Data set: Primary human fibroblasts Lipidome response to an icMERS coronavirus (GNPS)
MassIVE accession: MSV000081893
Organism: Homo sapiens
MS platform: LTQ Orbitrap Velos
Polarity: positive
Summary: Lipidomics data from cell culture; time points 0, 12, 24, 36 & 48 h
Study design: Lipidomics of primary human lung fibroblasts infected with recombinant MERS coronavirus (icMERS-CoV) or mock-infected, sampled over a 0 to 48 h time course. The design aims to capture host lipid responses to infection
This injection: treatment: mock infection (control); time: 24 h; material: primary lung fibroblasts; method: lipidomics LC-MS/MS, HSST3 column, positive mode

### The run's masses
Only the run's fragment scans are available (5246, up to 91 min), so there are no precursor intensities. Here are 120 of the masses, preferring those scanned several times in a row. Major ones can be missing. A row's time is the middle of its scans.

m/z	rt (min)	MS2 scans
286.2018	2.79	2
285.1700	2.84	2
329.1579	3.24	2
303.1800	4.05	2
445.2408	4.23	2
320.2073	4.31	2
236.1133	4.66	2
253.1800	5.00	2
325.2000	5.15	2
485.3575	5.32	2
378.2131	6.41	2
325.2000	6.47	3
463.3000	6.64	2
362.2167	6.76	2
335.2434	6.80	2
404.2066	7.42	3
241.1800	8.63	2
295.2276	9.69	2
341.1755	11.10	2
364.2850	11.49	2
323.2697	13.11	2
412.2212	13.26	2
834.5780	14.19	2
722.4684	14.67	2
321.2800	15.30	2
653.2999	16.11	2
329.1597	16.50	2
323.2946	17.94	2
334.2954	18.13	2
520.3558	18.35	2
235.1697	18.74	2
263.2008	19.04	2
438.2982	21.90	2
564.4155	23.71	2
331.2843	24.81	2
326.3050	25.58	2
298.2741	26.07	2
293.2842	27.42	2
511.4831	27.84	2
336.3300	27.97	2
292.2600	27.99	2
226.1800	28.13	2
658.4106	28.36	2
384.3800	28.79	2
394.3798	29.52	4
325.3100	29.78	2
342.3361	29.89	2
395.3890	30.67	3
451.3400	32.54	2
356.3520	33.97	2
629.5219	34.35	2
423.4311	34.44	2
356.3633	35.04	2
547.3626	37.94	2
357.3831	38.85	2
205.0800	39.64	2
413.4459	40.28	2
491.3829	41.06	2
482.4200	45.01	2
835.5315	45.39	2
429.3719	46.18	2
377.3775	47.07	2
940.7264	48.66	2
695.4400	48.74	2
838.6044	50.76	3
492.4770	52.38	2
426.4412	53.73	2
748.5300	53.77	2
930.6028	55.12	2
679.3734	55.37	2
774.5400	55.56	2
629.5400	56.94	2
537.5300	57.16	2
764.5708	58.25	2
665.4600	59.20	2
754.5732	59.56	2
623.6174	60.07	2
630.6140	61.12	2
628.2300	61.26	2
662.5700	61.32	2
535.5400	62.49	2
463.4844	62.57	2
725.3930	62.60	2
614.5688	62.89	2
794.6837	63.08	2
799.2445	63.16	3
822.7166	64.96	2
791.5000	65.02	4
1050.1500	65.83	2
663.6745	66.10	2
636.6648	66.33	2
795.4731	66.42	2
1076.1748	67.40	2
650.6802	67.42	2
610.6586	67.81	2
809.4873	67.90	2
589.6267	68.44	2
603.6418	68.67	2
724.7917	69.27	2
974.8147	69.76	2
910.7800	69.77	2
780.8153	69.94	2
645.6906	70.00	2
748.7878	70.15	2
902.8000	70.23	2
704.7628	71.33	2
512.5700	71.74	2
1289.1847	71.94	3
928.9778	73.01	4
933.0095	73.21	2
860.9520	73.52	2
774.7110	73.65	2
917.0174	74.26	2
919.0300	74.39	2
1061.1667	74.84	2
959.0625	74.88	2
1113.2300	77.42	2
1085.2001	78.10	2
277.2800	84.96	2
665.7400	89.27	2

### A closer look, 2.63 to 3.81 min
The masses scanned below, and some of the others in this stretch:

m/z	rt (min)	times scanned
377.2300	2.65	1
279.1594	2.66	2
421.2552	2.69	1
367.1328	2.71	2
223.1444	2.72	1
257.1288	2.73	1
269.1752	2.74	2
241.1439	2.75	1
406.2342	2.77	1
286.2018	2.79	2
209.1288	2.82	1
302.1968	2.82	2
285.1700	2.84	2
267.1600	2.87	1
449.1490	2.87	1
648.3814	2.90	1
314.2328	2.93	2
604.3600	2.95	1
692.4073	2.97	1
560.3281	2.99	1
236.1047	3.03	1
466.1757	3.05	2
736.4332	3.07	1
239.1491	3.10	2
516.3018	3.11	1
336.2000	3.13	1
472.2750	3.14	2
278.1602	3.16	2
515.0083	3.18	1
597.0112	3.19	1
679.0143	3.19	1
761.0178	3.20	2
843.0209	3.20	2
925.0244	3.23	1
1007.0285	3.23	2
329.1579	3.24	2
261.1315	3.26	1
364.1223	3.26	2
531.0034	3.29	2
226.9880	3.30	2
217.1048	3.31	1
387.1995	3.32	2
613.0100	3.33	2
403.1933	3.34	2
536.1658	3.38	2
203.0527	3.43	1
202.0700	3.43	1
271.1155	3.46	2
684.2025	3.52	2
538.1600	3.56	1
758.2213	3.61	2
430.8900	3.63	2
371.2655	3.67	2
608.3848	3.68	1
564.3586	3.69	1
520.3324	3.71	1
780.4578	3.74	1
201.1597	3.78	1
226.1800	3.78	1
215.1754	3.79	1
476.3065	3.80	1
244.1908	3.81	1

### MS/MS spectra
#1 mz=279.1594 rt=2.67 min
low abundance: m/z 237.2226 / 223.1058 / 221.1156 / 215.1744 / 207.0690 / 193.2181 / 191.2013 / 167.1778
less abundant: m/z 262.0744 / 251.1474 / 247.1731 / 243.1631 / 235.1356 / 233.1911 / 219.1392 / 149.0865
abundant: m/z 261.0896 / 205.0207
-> Best ion formula, uncertain: C16H23O4+. A better scan would help confirm this. Some main peaks are unassigned, so the spectrum may be mixed.

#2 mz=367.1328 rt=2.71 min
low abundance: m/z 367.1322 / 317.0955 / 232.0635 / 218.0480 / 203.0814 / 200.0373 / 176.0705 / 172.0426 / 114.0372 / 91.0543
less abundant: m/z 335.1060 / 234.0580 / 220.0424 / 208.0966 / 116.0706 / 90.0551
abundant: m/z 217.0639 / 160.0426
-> Fragment formulas: 335.1060 C16H19N2O4S+, 234.0580 C12H12NO2S+, 220.0424 C11H10NO2S+, 208.0966 C11H14NO3+, 160.0426 C6H10NO2S+, 90.0551 C3H8NO2+. C17H23N2O5S+; most likely C17H22N2O5S as [M+H]+. No structure assigned. Estimated probability 0.98. Likely class: Carboxylic acids and derivatives.
Structure candidates for C17H22N2O5S [M+H]+, most likely first: COC(=O)C(NC(=O)Cc1ccccc1)C1NC(C(=O)O)C(C)(C)S1 (0.62); something else (0.38)

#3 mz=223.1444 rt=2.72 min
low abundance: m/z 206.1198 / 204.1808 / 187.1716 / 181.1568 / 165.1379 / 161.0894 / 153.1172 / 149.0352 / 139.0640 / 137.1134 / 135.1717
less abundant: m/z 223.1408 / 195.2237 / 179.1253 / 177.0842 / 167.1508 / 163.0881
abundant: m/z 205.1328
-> Fragments: 205.1328 C12H17N2O+, 165.1379 C10H17N2+. Best ion formula, uncertain: C12H19N2O2+. Estimated probability 0.74.

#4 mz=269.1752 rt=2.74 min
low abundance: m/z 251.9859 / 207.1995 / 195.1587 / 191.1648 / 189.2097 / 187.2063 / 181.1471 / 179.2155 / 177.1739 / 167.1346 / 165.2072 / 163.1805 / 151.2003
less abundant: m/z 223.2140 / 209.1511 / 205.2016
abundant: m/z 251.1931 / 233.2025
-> Composition C15H25O4+; not identified further. A better scan would help confirm this. Some main peaks are unassigned, so the spectrum may be mixed.

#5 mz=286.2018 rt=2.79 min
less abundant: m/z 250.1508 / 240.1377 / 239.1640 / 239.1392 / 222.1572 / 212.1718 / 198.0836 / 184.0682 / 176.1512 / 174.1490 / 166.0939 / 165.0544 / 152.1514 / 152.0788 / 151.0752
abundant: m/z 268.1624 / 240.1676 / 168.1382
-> Best ion formula, uncertain: C15H28NO4+. A better scan would help confirm this.

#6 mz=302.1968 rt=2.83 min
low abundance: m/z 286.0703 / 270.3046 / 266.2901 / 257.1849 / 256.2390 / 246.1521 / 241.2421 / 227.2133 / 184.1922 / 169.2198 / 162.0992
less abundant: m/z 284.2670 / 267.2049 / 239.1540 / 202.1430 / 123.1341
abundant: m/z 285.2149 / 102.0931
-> Composition C15H28NO5+; not identified further. A better scan would help confirm this. Some main peaks are unassigned, so the spectrum may be mixed.

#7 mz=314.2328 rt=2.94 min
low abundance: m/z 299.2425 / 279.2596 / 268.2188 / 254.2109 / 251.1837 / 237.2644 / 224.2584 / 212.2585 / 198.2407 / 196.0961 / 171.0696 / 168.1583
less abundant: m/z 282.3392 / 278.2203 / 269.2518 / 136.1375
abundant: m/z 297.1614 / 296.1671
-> Best ion formula, uncertain: C17H32NO4+. A better scan would help confirm this. Some main peaks are unassigned, so the spectrum may be mixed.

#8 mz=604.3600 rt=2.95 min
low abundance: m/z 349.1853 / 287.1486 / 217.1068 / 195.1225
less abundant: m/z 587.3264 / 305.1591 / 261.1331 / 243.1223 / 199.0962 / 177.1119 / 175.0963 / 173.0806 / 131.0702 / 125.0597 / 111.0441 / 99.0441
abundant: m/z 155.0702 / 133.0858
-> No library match. Candidate ion formulas, none certain: C30H55NO9P+, score 0.20.

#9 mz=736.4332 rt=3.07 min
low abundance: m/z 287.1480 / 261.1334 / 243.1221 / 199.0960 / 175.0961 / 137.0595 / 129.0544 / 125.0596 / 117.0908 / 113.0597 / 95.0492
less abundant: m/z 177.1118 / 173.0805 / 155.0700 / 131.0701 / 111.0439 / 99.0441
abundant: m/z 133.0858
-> Best ion formula, uncertain: C32H66NO17+. Estimated probability 0.57.

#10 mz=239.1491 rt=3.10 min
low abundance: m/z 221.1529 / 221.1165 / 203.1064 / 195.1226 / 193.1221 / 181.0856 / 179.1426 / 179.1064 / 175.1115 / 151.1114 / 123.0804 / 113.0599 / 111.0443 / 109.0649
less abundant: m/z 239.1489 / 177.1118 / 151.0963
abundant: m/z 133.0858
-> Assigned ions: 195.1226 C8H19O5+, 177.1118 C8H17O4+, 151.0963 C6H15O4+, 133.0858 C6H13O3+. [M+H]+ of C10H22O6, probably pentaethylene glycol, OCCOCCOCCOCCOCCO. Estimated probability 0.89. Likely class: Organooxygen compounds.
Structure candidates for C10H22O6 [M+H]+, most likely first: pentaethylene glycol, OCCOCCOCCOCCOCCO (0.89); something else (0.11)

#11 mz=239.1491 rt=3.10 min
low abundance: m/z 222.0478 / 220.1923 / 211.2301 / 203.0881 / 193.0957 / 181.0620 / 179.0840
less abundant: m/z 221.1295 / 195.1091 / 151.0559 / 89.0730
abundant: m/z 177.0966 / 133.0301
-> Composition C10H23O6+; not identified further. A better scan would help confirm this. Some main peaks are unassigned, so the spectrum may be mixed.

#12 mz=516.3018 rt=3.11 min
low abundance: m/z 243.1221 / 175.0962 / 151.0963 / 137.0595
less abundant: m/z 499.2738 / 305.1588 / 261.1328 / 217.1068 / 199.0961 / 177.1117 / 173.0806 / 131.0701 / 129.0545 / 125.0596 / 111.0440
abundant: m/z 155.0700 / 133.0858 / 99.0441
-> Peaks explained: 499.2738 C22H43O12+, 177.1117 C8H17O4+, 155.0700 C8H11O3+, 133.0858 C6H13O3+, 111.0440 C6H7O2+, 99.0441 C5H7O2+. C22H46NO12+; most likely C22H42O12 as [M+NH4]+. No structure assigned. Estimated probability 0.81.
Structure candidates for C22H42O12 [M+NH4]+, most likely first: OCCOCCOCCOCCOC1COC2C(OCCOCCOCCOCCO)COC12 (0.11); O=C(CCCCC(=O)OCCOCCOCCOCCO)OCCOCCOCCOCCO (0.05); something else (0.84)

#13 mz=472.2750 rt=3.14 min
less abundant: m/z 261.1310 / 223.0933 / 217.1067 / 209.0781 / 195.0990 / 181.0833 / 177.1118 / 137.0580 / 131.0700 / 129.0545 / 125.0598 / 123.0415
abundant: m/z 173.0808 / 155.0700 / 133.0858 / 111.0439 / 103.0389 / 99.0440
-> C20H42NO11+; most likely C20H38O11 as [M+NH4]+. No structure assigned. Estimated probability 0.74.

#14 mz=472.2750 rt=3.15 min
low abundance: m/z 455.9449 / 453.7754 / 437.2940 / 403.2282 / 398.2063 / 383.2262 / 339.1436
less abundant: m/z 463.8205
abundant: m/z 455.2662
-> Best ion formula, uncertain: C20H42NO11+. A better scan would help confirm this. Some main peaks are unassigned, so the spectrum may be mixed.

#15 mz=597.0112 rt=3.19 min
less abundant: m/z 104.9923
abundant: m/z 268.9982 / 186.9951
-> Reads as salt cluster ion (C14H21O14Na8+). Estimated probability 0.94.

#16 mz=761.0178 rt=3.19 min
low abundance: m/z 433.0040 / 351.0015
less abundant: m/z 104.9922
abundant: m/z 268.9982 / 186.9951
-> Reads as salt cluster ion (C18H27O18Na10+). Estimated probability 0.85.

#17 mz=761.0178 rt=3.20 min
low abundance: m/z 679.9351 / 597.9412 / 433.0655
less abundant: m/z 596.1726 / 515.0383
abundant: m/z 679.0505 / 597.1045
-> Reads as salt cluster ion (C18H27O18Na10+). A better scan would help confirm this. Estimated probability 0.84.

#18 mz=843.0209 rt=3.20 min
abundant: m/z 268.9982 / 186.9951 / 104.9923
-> Reads as salt cluster ion (C20H30O20Na11+). Estimated probability 0.66.

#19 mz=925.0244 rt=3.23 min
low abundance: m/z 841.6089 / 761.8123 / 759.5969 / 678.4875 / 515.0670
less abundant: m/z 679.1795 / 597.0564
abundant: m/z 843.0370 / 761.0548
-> Reads as salt cluster ion (C22H33O22Na12+). A better scan would help confirm this. Estimated probability 0.84.

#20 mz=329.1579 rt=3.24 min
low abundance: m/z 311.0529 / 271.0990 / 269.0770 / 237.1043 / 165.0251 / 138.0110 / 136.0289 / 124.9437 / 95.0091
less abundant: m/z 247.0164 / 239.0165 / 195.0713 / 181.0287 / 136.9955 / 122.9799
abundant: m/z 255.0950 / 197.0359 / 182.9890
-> Best ion formula, uncertain: C14H26NaO7+. A better scan would help confirm this. Some main peaks are unassigned, so the spectrum may be mixed.

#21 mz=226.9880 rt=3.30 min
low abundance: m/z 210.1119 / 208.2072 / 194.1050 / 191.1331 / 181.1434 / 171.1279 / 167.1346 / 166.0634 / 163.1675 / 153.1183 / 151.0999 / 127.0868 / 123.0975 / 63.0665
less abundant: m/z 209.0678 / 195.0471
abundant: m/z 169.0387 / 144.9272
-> Reads as salt cluster ion (C4H7O5Na4+). A better scan would help confirm this. Estimated probability 0.95.

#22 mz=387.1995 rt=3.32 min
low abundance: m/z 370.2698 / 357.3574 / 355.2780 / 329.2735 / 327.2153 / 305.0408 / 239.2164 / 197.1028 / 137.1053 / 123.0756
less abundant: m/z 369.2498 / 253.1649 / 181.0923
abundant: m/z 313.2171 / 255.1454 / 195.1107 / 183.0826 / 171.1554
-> Best ion formula, uncertain: C17H32NaO8+. A better scan would help confirm this. Some main peaks are unassigned, so the spectrum may be mixed.

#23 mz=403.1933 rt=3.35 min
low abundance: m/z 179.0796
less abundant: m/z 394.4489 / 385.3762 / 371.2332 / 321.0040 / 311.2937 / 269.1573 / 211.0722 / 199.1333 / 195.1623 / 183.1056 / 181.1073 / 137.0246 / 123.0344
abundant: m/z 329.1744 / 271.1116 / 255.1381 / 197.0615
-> Best ion formula, uncertain: C17H32NaO9+. A better scan would help confirm this. Some main peaks are unassigned, so the spectrum may be mixed.

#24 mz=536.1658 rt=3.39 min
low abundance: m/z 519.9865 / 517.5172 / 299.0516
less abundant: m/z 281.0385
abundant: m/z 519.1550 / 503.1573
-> Reads as siloxane background ion. A better scan would help confirm this. Estimated probability 0.93.

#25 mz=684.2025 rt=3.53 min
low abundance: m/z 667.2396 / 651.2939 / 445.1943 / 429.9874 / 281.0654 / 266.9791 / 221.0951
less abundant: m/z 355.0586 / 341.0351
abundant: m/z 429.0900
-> Reads as siloxane background ion. A better scan would help confirm this. Estimated probability 0.93.

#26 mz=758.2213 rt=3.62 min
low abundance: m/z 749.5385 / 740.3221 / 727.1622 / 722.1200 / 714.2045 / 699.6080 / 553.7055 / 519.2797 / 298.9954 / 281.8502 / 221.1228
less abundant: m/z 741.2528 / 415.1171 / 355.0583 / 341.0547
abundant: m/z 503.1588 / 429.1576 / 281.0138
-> Reads as siloxane background ion. A better scan would help confirm this. Estimated probability 0.93.

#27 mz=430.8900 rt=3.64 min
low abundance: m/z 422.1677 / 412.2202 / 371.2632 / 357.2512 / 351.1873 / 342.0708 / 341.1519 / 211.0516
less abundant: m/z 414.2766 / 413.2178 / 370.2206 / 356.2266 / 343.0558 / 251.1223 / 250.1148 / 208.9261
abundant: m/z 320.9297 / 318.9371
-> Reads as inorganic or metal-containing ion. A better scan would help confirm this. Estimated probability 0.78.

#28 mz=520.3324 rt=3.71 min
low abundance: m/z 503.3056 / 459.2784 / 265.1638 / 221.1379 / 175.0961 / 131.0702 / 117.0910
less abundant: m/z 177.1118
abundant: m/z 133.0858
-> Fragment formulas: 177.1118 C8H17O4+, 133.0858 C6H13O3+. [M+NH4]+ of C22H46O12, probably undecaethylene glycol, OCCOCCOCCOCCOCCOCCOCCOCCOCCOCCOCCO. Estimated probability 0.87. Likely class: Organooxygen compounds.
Structure candidates for C22H46O12 [M+NH4]+, most likely first: undecaethylene glycol, OCCOCCOCCOCCOCCOCCOCCOCCOCCOCCOCCO (0.87); something else (0.13)

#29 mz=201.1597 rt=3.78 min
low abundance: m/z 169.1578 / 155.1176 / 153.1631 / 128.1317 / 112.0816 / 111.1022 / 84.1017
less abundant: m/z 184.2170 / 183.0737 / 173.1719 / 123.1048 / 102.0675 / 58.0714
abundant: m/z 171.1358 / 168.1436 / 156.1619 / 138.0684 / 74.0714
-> Best ion formula, uncertain: C10H21N2O2+. Some main peaks are unassigned, so the spectrum may be mixed.

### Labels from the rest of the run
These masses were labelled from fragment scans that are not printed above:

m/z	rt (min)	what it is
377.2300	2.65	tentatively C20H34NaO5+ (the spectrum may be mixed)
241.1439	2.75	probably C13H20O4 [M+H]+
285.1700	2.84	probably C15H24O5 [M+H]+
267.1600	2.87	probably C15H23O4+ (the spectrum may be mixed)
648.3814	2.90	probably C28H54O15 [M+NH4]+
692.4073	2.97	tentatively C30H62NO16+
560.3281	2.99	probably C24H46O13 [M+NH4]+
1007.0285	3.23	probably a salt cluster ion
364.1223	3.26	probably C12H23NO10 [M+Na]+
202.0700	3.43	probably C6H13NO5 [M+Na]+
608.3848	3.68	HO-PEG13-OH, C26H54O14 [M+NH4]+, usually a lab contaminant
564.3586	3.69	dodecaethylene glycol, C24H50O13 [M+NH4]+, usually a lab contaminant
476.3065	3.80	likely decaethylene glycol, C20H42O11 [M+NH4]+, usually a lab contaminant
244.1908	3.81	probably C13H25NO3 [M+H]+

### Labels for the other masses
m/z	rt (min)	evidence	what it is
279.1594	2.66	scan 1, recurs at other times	tentatively C16H23O4+ (the spectrum may be mixed) (perhaps background, or a peak's tail)
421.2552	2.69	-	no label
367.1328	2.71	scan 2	probably C17H22N2O5S [M+H]+
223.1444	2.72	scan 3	tentatively C12H19N2O2+
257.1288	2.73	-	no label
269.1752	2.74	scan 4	probably C15H25O4+ (the spectrum may be mixed)
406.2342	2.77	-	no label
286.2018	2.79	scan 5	tentatively C15H28NO4+
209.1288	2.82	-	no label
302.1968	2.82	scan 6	probably C15H28NO5+ (the spectrum may be mixed)
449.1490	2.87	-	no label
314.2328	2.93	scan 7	tentatively C17H32NO4+ (the spectrum may be mixed)
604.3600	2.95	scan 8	no label
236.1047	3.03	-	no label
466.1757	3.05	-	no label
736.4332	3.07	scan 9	tentatively C32H66NO17+
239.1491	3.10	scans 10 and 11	likely pentaethylene glycol, C10H22O6 [M+H]+, usually a lab contaminant
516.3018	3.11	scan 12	probably C22H42O12 [M+NH4]+
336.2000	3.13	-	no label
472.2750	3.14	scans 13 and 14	probably C20H38O11 [M+NH4]+
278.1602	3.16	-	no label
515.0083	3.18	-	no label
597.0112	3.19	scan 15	probably a salt cluster ion
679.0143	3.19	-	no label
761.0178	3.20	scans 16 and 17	probably a salt cluster ion
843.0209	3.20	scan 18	probably a salt cluster ion
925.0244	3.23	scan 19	probably a salt cluster ion
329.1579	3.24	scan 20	tentatively C14H26NaO7+ (the spectrum may be mixed)
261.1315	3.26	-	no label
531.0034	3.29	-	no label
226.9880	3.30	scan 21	probably a salt cluster ion
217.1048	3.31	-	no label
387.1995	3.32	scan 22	tentatively C17H32NaO8+ (the spectrum may be mixed)
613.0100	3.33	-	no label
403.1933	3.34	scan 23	tentatively C17H32NaO9+ (the spectrum may be mixed)
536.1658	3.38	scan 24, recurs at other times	probably a siloxane background ion (perhaps background, or a peak's tail)
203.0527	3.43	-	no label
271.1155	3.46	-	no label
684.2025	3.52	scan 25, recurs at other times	probably a siloxane background ion (perhaps background, or a peak's tail)
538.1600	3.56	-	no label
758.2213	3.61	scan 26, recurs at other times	probably a siloxane background ion (perhaps background, or a peak's tail)
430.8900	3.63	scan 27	probably an inorganic or metal-containing ion
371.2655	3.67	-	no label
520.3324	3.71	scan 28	likely undecaethylene glycol, C22H46O12 [M+NH4]+, usually a lab contaminant
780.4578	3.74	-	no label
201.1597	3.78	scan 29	tentatively C10H21N2O2+ (the spectrum may be mixed)
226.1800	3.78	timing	probably [M+H-H2O]+ of the molecule that gives 244.1908 (C13H25NO3)
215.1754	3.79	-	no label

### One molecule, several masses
- At 3.81 min, 2 masses probably come from one molecule, C13H25NO3: 244.1908 [M+H]+ and 226.1800 [M+H-H2O]+.